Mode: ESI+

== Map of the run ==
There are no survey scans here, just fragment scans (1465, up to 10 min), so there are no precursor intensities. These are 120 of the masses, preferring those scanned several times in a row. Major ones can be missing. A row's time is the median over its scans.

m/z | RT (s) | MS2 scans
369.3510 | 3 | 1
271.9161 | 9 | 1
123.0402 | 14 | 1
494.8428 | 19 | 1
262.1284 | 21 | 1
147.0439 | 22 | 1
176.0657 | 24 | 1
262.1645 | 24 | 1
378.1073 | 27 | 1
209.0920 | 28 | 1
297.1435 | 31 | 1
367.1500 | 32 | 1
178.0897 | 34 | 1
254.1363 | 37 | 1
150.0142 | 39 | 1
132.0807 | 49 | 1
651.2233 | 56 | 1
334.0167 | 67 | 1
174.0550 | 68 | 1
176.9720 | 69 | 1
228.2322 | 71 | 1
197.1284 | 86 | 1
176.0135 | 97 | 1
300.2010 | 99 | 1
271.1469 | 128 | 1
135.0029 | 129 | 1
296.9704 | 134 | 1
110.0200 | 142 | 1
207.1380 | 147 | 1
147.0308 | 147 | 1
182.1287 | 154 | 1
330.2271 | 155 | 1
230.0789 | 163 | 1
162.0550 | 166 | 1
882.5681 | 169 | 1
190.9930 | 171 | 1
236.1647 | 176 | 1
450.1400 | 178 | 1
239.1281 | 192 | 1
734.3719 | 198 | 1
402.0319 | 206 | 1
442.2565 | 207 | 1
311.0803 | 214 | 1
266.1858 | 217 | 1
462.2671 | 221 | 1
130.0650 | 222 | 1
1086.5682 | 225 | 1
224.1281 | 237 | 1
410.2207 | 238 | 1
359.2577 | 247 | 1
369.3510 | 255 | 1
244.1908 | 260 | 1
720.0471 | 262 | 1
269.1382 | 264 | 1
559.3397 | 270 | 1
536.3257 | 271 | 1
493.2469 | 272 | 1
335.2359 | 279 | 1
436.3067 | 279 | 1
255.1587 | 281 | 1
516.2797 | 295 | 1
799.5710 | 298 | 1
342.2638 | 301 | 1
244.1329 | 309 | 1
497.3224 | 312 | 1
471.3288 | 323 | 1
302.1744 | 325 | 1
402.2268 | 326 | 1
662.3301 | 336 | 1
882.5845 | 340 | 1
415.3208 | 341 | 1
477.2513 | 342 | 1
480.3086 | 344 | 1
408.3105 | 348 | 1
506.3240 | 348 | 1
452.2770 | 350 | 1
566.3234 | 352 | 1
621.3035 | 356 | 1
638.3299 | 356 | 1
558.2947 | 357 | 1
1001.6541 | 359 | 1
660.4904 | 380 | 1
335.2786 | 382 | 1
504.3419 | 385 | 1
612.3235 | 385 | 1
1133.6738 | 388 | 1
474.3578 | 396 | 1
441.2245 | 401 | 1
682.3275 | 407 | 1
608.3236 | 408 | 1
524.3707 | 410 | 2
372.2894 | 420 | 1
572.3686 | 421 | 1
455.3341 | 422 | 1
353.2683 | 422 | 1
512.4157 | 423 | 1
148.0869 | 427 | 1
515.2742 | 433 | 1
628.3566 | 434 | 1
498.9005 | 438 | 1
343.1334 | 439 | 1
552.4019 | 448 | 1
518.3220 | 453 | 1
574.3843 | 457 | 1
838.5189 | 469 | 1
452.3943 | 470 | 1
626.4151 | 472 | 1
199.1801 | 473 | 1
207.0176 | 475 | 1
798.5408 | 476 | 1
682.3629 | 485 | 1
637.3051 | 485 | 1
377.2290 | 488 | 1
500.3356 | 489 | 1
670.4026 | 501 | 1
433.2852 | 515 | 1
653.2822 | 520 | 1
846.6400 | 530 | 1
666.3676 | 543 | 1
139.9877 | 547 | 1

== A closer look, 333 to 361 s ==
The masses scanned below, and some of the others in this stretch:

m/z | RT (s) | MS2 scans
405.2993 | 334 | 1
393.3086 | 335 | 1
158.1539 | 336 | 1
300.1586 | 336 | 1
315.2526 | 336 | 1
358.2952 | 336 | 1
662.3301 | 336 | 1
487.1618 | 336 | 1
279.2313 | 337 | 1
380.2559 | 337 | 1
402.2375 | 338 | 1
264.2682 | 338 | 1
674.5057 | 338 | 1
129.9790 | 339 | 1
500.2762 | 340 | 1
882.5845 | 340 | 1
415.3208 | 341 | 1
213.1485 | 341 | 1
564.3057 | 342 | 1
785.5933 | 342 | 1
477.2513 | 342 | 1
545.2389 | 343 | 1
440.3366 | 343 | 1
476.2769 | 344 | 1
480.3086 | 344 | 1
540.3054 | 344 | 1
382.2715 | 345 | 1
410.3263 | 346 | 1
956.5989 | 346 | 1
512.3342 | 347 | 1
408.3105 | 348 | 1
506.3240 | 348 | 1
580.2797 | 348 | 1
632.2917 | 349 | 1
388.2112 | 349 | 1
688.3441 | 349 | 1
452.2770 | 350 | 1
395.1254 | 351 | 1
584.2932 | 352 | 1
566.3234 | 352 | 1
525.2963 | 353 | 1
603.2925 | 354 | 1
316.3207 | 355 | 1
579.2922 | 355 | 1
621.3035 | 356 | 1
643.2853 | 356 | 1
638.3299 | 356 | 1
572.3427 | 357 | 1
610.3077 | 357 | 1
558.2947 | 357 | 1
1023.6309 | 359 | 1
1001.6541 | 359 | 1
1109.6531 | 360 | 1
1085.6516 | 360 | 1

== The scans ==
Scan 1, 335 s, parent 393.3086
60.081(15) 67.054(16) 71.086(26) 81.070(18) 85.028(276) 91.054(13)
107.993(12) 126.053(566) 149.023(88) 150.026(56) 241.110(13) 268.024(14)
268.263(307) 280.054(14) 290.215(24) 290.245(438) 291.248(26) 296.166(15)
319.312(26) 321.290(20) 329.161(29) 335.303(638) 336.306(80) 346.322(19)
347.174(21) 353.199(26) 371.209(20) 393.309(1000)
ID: Likely Myristamidopropyl betaine, CCCCCCCCCCCCCC(=O)NCCC[N+](C)(C)CC(=O)[O-] or a close isomer (C21H42N2O3, [M+Na]+). Confidence 0.71.
Peaks: 393.309: C21H42N2NaO3+ precursor | 335.303: C19H40N2NaO+ (loss of C2H2O2) | 290.245: C17H33NNaO+ (loss of C4H9NO2) | 268.263: C17H34NO+ (loss of C4H8NNaO2) | 126.053: C4H9NNaO2+ | 85.028: C4H5O2+ | 71.086: C5H11+

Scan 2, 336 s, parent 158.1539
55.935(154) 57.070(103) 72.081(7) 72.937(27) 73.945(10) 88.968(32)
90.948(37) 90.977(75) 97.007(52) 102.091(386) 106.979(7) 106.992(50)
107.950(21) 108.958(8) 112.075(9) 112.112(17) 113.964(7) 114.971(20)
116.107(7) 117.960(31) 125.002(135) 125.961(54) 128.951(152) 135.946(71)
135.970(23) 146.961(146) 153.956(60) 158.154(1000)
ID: C9H20NO+; most likely C9H19NO as [M+H]+. No structure assigned.

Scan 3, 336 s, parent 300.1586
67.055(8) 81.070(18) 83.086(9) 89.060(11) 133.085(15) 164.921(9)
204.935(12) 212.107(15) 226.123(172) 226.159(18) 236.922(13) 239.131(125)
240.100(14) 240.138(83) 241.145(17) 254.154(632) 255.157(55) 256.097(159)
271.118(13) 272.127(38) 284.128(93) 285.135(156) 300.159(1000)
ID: Tentative composition C18H22NO3+. This scan alone may not settle the call. Confidence 0.73.
Peaks: 300.159: C18H22NO3+ precursor | 285.135: C17H19NO3+• | 284.128: C17H18NO3+ (loss of CH4) | 256.097: C15H14NO3+ (loss of C3H8) | 254.154: C17H20NO+ (loss of CH2O2) | 240.138: C16H18NO+ (loss of C2H4O2) | 239.131: C16H17NO+• | 226.123: C15H16NO+ (loss of C3H6O2)

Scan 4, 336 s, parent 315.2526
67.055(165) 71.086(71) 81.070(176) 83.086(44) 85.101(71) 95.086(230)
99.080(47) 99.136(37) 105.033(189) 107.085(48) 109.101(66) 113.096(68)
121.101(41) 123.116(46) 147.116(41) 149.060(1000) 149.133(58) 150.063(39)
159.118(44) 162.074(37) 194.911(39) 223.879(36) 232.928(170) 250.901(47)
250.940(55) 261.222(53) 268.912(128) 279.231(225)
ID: Tentative composition C18H35O4+.

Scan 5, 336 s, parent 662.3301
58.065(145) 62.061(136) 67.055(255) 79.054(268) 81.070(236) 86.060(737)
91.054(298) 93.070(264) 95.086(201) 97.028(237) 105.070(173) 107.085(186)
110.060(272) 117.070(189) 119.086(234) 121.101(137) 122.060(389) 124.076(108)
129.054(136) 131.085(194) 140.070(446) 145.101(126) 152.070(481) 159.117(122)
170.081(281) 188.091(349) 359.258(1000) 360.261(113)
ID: Tentative composition C31H53NO12P+. Confidence 0.66.
Peaks: 359.258: C23H35O3+ | 188.091: C8H14NO4+ | 170.081: C8H12NO3+ | 159.117: C12H15+ | 152.070: C8H10NO2+ | 145.101: C11H13+ | 140.070: C7H10NO2+ | 131.085: C10H11+ | 129.054: C6H9O3+ | 124.076: C7H10NO+ | 122.060: C7H8NO+ | 121.101: C9H13+ | 119.086: C9H11+ | 117.070: C9H9+ | 110.060: C6H8NO+ | 107.085: C8H11+ | 105.070: C8H9+ | 97.028: C5H5O2+ | 95.086: C7H11+ | 93.070: C7H9+ | 91.054: C7H7+ | 86.060: C4H8NO+ | 81.070: C6H9+ | 79.054: C6H7+ | 67.055: C5H7+ | 62.061: C2H8NO+ | 58.065: C3H8N+
Chance of each structure for C31H52NO12P [M+H]+: CCC=CCC=CCC=CCC=CCC=CCCCC(=O)OC(CO)COP(=O)(O)OCCNCC1(O)OCC(O)C(O)C1O (in silico), p=0.09 | CCC=CCC=CCC=CCC=CCC=CCCCC(=O)OCC(O)COP(=O)(O)OCCNCC1(O)OCC(O)C(O)C1O (in silico), p=0.06 | other, p=0.85

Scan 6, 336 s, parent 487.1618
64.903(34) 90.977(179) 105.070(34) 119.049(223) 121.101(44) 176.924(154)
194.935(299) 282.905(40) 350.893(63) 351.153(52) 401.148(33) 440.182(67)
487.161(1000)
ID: Tentative composition C20H34NaO8P2+. This ion alone may not settle the call.

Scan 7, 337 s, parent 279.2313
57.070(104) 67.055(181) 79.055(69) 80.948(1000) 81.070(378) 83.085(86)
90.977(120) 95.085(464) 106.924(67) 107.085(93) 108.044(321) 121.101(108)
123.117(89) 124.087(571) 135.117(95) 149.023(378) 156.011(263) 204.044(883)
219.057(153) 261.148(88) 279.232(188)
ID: The ion is C18H31O2+. This scan alone may not settle the call. Much of the strong signal is not assigned to this ion.

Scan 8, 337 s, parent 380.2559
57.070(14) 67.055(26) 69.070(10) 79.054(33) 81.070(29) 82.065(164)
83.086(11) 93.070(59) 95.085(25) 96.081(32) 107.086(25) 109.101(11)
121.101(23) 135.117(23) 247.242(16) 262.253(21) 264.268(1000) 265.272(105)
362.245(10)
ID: Lipid SPBP 18:1;O2 (C18H38NO5P, [M+H]+), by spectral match.
Peaks: 362.245: C18H37NO4P+ (loss of H2O) | 135.117: C10H15+ | 121.101: C9H13+ | 109.101: C8H13+ | 107.086: C8H11+ | 96.081: C6H10N+ | 95.085: C7H11+ | 93.070: C7H9+ | 83.086: C6H11+ | 82.065: C5H8N+ | 81.070: C6H9+ | 79.054: C6H7+ | 69.070: C5H9+ | 67.055: C5H7+ | 57.070: C4H9+

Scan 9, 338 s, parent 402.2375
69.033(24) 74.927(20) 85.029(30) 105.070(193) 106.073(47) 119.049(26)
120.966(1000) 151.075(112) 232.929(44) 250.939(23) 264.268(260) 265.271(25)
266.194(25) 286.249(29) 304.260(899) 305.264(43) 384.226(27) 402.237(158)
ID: Elutes with scan 8, and the two masses fit one molecule, C18H38NO5P, as [M+H]+ there and [M+Na]+ here. That would make the ion C18H38NNaO5P+.

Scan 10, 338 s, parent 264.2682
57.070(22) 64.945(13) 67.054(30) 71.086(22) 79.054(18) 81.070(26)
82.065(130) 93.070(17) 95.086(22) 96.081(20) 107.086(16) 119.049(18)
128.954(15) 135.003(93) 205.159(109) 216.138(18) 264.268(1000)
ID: Tentative composition C18H34N+. Confidence 0.76.
Peaks: 264.268: C18H34N+ precursor | 107.086: C8H11+ (loss of C10H23N) | 96.081: C6H10N+ (loss of C12H24) | 95.086: C7H11+ (loss of C11H23N) | 93.070: C7H9+ (loss of C11H25N) | 82.065: C5H8N+ (loss of C13H26) | 81.070: C6H9+ (loss of C12H25N) | 79.054: C6H7+ (loss of C12H27N) | 71.086: C5H11+ (loss of C13H23N) | 67.054: C5H7+ (loss of C13H27N) | 57.070: C4H9+

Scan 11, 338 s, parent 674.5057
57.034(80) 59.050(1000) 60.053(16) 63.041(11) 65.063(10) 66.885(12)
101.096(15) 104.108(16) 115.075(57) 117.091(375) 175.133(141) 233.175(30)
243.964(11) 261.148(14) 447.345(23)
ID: [M+NH4]+ of C33H68O12, probably PPG (11), CC(O)COC(C)COC(C)COC(C)COC(C)COC(C)COC(C)COC(C)COC(C)COC(C)COC(C)CO. Confidence 0.83.
Peaks: 175.133: C9H19O3+ | 117.091: C6H13O2+ | 115.075: C6H11O2+ | 59.050: C3H7O+ | 57.034: C3H5O+
Chance of each structure for C33H68O12 [M+NH4]+: PPG (11), CC(O)COC(C)COC(C)COC(C)COC(C)COC(C)COC(C)COC(C)COC(C)COC(C)COC(C)CO, p=0.83 | other, p=0.17

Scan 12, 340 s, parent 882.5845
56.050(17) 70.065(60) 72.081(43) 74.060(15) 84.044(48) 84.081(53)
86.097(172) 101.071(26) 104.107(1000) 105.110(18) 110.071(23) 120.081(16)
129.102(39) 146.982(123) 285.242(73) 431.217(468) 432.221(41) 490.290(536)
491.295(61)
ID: Fragments with one fitting formula: 104.107 C5H14NO+, 86.097 C5H12N+, 84.081 C5H10N+, 70.065 C4H8N+. Often a marker: 104.107 (choline), 86.097 (leucine or isoleucine immonium); isomers are possible.

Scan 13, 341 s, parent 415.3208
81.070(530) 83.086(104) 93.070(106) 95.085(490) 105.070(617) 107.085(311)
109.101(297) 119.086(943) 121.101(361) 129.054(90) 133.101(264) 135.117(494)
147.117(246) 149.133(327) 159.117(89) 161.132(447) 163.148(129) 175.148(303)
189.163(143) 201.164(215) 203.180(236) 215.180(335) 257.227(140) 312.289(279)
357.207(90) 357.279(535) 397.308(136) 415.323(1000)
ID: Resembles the [M+H-H2O]+ spectrum of terpestacin (CC1=CCC2(C)C(=O)C(O)=C(C(C)CO)C2CC=C(C)C(O)CCC(C)=CCC1, m/z 385.2737); the precursor differs by +C2H6. Ion formula C27H43O3+. The link is tentative.
Peaks: 415.323: C27H43O3+ precursor | 215.180: C16H23+ | 203.180: C15H23+ | 201.164: C15H21+ | 189.163: C14H21+ | 175.148: C13H19+ | 163.148: C12H19+ | 161.132: C12H17+ | 159.117: C12H15+ | 149.133: C11H17+ | 147.117: C11H15+ | 135.117: C10H15+ | 133.101: C10H13+ | 121.101: C9H13+ | 119.086: C9H11+ | 109.101: C8H13+ | 107.085: C8H11+ | 105.070: C8H9+ | 95.085: C7H11+ | 93.070: C7H9+ | 81.070: C6H9+

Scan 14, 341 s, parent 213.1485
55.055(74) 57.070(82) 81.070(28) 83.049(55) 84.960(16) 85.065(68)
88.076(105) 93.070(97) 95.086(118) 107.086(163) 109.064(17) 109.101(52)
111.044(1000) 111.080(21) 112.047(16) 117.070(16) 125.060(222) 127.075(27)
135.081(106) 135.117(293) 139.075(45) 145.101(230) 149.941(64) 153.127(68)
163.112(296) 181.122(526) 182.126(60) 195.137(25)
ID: The ion is C12H21O3+. Confidence 1.00.
Peaks: 181.122: C11H17O2+ (loss of CH4O) | 163.112: C11H15O+ | 153.127: C10H17O+ (loss of C2H4O2) | 145.101: C11H13+ | 139.075: C8H11O2+ (loss of C4H10O) | 135.117: C10H15+ (loss of C2H6O3) | 135.081: C9H11O+ | 125.060: C7H9O2+ (loss of C5H12O) | 111.044: C6H7O2+ (loss of C6H14O) | 109.101: C8H13+ (loss of C4H8O3) | 107.086: C8H11+ (loss of C4H10O3) | 95.086: C7H11+ (loss of C5H10O3) | 93.070: C7H9+ (loss of C5H12O3) | 85.065: C5H9O+ (loss of C7H12O2) | 83.049: C5H7O+ (loss of C7H14O2) | 57.070: C4H9+ (loss of C8H12O3) | 55.055: C4H7+ (loss of C8H14O3)

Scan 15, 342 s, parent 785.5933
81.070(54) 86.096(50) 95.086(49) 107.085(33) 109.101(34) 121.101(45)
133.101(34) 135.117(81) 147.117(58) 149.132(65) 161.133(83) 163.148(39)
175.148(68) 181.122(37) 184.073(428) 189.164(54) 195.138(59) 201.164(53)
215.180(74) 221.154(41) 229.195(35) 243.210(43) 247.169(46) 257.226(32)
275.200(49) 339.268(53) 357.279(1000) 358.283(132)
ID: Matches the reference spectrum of ChenoDeoxyCholic acid. Formula C24H40O4, ion [2M+H]+, structure CC(CCC(=O)O)C1CCC2C3C(O)CC4CC(O)CCC4(C)C3CCC12C. Ambiguous: Deoxycholic acid (CC(CCC(=O)O)C1CCC2C3CCC4CC(O)CCC4(C)C3CC(O)C12C) fits too.
Peaks: 357.279: C24H37O2+ | 339.268: C24H35O+ | 275.200: C18H27O2+ | 257.226: C19H29+ | 247.169: C16H23O2+ | 243.210: C18H27+ | 229.195: C17H25+ | 221.154: C14H21O2+ | 215.180: C16H23+ | 201.164: C15H21+ | 195.138: C12H19O2+ | 189.164: C14H21+ | 181.122: C11H17O2+ | 175.148: C13H19+ | 163.148: C12H19+ | 161.133: C12H17+ | 149.132: C11H17+ | 147.117: C11H15+ | 135.117: C10H15+ | 133.101: C10H13+ | 121.101: C9H13+ | 109.101: C8H13+ | 107.085: C8H11+ | 95.086: C7H11+ | 81.070: C6H9+

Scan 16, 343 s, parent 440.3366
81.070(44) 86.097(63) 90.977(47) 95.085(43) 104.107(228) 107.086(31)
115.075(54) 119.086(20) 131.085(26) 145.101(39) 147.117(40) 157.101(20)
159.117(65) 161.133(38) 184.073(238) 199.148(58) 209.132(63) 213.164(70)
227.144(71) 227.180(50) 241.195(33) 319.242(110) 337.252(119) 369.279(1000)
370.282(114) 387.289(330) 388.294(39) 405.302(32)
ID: The ion is C25H46NO5+. Confidence 1.00.
Peaks: 387.289: C25H39O3+ (loss of 2 H2O + NH3) | 369.279: C25H37O2+ | 337.252: C24H33O+ | 227.180: C17H23+ | 213.164: C16H21+ | 209.132: C16H17+ | 199.148: C15H19+ | 159.117: C12H15+ | 115.075: C6H11O2+ | 95.085: C7H11+ | 81.070: C6H9+

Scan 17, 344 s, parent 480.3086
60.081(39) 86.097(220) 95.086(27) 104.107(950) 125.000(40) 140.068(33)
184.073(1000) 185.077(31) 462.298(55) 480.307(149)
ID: lysophosphatidylcholine; LPC 15:1; C23H46NO7P; [M+H]+.
Peaks: 480.307: C23H47NO7P+ precursor | 462.298: C23H45NO6P+ (loss of H2O) | 184.073: C5H15NO4P+ | 125.000: C2H6O4P+ | 104.107: C5H14NO+ | 86.097: C5H12N+

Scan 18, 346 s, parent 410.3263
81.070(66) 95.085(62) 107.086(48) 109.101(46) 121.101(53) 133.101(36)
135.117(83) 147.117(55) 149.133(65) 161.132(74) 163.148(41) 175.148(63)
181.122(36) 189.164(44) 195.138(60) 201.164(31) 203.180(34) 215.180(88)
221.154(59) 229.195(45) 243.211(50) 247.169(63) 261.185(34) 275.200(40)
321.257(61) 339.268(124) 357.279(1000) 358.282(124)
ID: Appears at about the same time as scan 15, and together they fit one molecule, C24H40O4, as [2M+H]+ there and [M+NH4]+ here. From this scan alone: [M+NH4]+, C24H40O4, CC(CCC(=O)O)C1CCC2C3CCC4CC(O)CCC4(C)C3CC(O)C12C, Deoxycholic acid [level 2] Ambiguous: ChenoDeoxyCholic acid (CC(CCC(=O)O)C1CCC2C3C(O)CC4CC(O)CCC4(C)C3CCC12C) fits too.
Peaks: 357.279: C24H37O2+ (loss of 2 H2O + NH3) | 339.268: C24H35O+ | 321.257: C24H33+ | 221.154: C14H21O2+ (loss of C10H23NO2) | 215.180: C16H23+ | 201.164: C15H21+ | 195.138: C12H19O2+ | 189.164: C14H21+ | 181.122: C11H17O2+ | 175.148: C13H19+ | 163.148: C12H19+ | 161.132: C12H17+ | 149.133: C11H17+ | 147.117: C11H15+ | 135.117: C10H15+ | 133.101: C10H13+ | 121.101: C9H13+ | 109.101: C8H13+ | 107.086: C8H11+ | 95.085: C7H11+ | 81.070: C6H9+

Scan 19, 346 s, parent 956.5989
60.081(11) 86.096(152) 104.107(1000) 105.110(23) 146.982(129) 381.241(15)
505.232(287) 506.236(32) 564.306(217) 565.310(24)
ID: Fragments with one fitting formula: 104.107 C5H14NO+, 86.096 C5H12N+. Often a marker: 104.107 (choline), 86.096 (leucine or isoleucine immonium); isomers are possible.

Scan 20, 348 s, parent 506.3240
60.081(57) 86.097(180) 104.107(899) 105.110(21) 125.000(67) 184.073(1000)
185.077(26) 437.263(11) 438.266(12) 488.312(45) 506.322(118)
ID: Fragments are those of a lysophosphatidylcholine. Mass fits LPC 17:2, C25H48NO7P, as [M+H]+.
Peaks: 506.322: C25H49NO7P+ precursor | 488.312: C25H47NO6P+ (loss of H2O) | 184.073: C5H15NO4P+ | 125.000: C2H6O4P+ | 104.107: C5H14NO+ | 86.097: C5H12N+ | 60.081: C3H10N+

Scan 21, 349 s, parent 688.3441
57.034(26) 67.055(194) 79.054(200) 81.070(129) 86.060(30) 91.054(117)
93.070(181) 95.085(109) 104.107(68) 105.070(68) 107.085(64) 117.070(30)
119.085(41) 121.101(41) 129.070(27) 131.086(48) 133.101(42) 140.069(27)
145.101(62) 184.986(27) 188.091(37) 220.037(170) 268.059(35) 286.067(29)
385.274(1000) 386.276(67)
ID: Tentative composition C33H55NO12P+. Confidence 0.69.
Peaks: 385.274: C25H37O3+ | 220.037: C7H11NO5P+ | 145.101: C11H13+ | 133.101: C10H13+ | 131.086: C10H11+ | 121.101: C9H13+ | 119.085: C9H11+ | 107.085: C8H11+ | 105.070: C8H9+ | 104.107: C5H14NO+ | 95.085: C7H11+ | 93.070: C7H9+ | 91.054: C7H7+ | 81.070: C6H9+ | 79.054: C6H7+ | 67.055: C5H7+
Chance of each structure for C33H54NO12P [M+H]+: CCC=CCC=CCC=CCC=CCC=CCC=CCCC(=O)OC(CO)COP(=O)(O)OCCNCC1(O)OCC(O)C(O)C1O, p=0.30 | CCC=CCC=CCC=CCC=CCC=CCC=CCCC(=O)OCC(O)COP(=O)(O)OCCNCC1(O)OCC(O)C(O)C1O, p=0.20 | other, p=0.50

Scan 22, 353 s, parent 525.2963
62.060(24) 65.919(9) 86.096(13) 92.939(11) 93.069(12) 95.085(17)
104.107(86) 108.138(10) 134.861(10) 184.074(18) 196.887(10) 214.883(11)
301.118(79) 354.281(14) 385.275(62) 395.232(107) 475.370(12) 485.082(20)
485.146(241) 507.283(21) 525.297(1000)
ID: Fragments with one fitting formula: 104.107 C5H14NO+, 95.085 C7H11+, 93.069 C7H9+, 86.096 C5H12N+, 62.060 C2H8NO+. Often a marker: 104.107 (choline); isomers are possible.

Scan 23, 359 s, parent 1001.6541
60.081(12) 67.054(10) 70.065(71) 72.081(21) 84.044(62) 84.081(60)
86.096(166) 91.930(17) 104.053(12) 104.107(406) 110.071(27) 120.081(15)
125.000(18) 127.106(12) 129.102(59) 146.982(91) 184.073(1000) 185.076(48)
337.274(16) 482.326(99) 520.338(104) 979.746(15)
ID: Fragments with one fitting formula: 129.102 C6H13N2O+, 104.107 C5H14NO+, 86.096 C5H12N+, 84.081 C5H10N+, 84.044 C4H6NO+, 70.065 C4H8N+. Often a marker: 104.107 (choline); isomers are possible.

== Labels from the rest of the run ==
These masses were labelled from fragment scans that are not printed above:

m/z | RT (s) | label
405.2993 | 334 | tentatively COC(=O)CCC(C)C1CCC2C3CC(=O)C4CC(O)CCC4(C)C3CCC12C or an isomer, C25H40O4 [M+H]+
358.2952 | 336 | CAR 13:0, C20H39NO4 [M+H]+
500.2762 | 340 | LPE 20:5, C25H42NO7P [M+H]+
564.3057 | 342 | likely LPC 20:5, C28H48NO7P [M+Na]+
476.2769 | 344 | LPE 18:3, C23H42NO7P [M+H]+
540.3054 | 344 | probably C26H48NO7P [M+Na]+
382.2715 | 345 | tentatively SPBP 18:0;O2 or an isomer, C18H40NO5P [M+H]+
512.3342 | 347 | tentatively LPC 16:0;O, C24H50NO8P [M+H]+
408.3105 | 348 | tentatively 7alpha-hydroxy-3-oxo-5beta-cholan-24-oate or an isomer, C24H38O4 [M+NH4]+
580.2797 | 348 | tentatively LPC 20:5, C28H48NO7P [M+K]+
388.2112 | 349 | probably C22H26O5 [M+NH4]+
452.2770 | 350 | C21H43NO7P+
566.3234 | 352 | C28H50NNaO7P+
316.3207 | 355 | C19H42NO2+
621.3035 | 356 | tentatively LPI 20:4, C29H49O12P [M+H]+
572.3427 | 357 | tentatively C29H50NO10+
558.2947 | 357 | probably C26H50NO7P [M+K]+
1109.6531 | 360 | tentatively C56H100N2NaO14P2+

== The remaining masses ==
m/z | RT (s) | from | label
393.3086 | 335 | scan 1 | likely Myristamidopropyl betaine or an isomer, C21H42N2O3 [M+Na]+, usually a lab contaminant
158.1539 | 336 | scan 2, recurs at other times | probably C9H19NO [M+H]+ (perhaps background, or a peak's tail)
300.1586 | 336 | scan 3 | tentatively C18H22NO3+
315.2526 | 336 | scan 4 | tentatively C18H35O4+
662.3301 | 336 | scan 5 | tentatively C31H53NO12P+
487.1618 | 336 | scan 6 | tentatively C20H34NaO8P2+
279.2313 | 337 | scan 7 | probably C18H31O2+ (the spectrum may be mixed)
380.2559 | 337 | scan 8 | putatively SPBP 18:1;O2, C18H38NO5P [M+H]+
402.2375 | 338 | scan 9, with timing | probably [M+Na]+ of the molecule that gives 380.2559 (putatively SPBP 18:1;O2)
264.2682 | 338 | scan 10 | tentatively C18H34N+
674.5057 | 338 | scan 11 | likely PPG (11), C33H68O12 [M+NH4]+, usually a lab contaminant
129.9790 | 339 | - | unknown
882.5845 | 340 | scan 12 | unknown
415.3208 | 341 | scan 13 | C27H43O3+
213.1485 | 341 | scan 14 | C12H21O3+
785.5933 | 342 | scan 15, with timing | putatively ChenoDeoxyCholic acid or an isomer, C24H40O4 [2M+H]+, though it may just be [2M+H]+ of the molecule that gives 410.3263 (putatively Deoxycholic acid or an isomer)
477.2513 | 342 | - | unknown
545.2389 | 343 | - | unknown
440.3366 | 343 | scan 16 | C25H46NO5+
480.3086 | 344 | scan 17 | LPC 15:1, C23H46NO7P [M+H]+
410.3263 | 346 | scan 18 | putatively Deoxycholic acid or an isomer, C24H40O4 [M+NH4]+
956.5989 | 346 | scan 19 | unknown
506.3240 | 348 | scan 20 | LPC 17:2, C25H48NO7P [M+H]+
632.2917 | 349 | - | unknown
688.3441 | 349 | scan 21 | tentatively C33H55NO12P+
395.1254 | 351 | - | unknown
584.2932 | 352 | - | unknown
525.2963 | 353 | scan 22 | unknown
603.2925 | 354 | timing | probably [M+H-H2O]+ of the molecule that gives 621.3035 (tentatively LPI 20:4)
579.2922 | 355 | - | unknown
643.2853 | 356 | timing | probably [M+Na]+ of the molecule that gives 621.3035 (tentatively LPI 20:4)
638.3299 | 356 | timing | probably [M+NH4]+ of the molecule that gives 621.3035 (tentatively LPI 20:4)
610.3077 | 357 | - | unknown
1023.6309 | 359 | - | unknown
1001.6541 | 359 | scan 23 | unknown
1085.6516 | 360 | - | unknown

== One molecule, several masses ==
- At 337 s, 2 masses probably come from one molecule, putatively SPBP 18:1;O2 (C18H38NO5P): 380.2559 [M+H]+ and 402.2375 [M+Na]+.
- At 356 s, 4 masses probably come from one molecule, tentatively LPI 20:4 (C29H49O12P): 621.3035 [M+H]+, 643.2853 [M+Na]+, 638.3299 [M+NH4]+ and 603.2925 [M+H-H2O]+.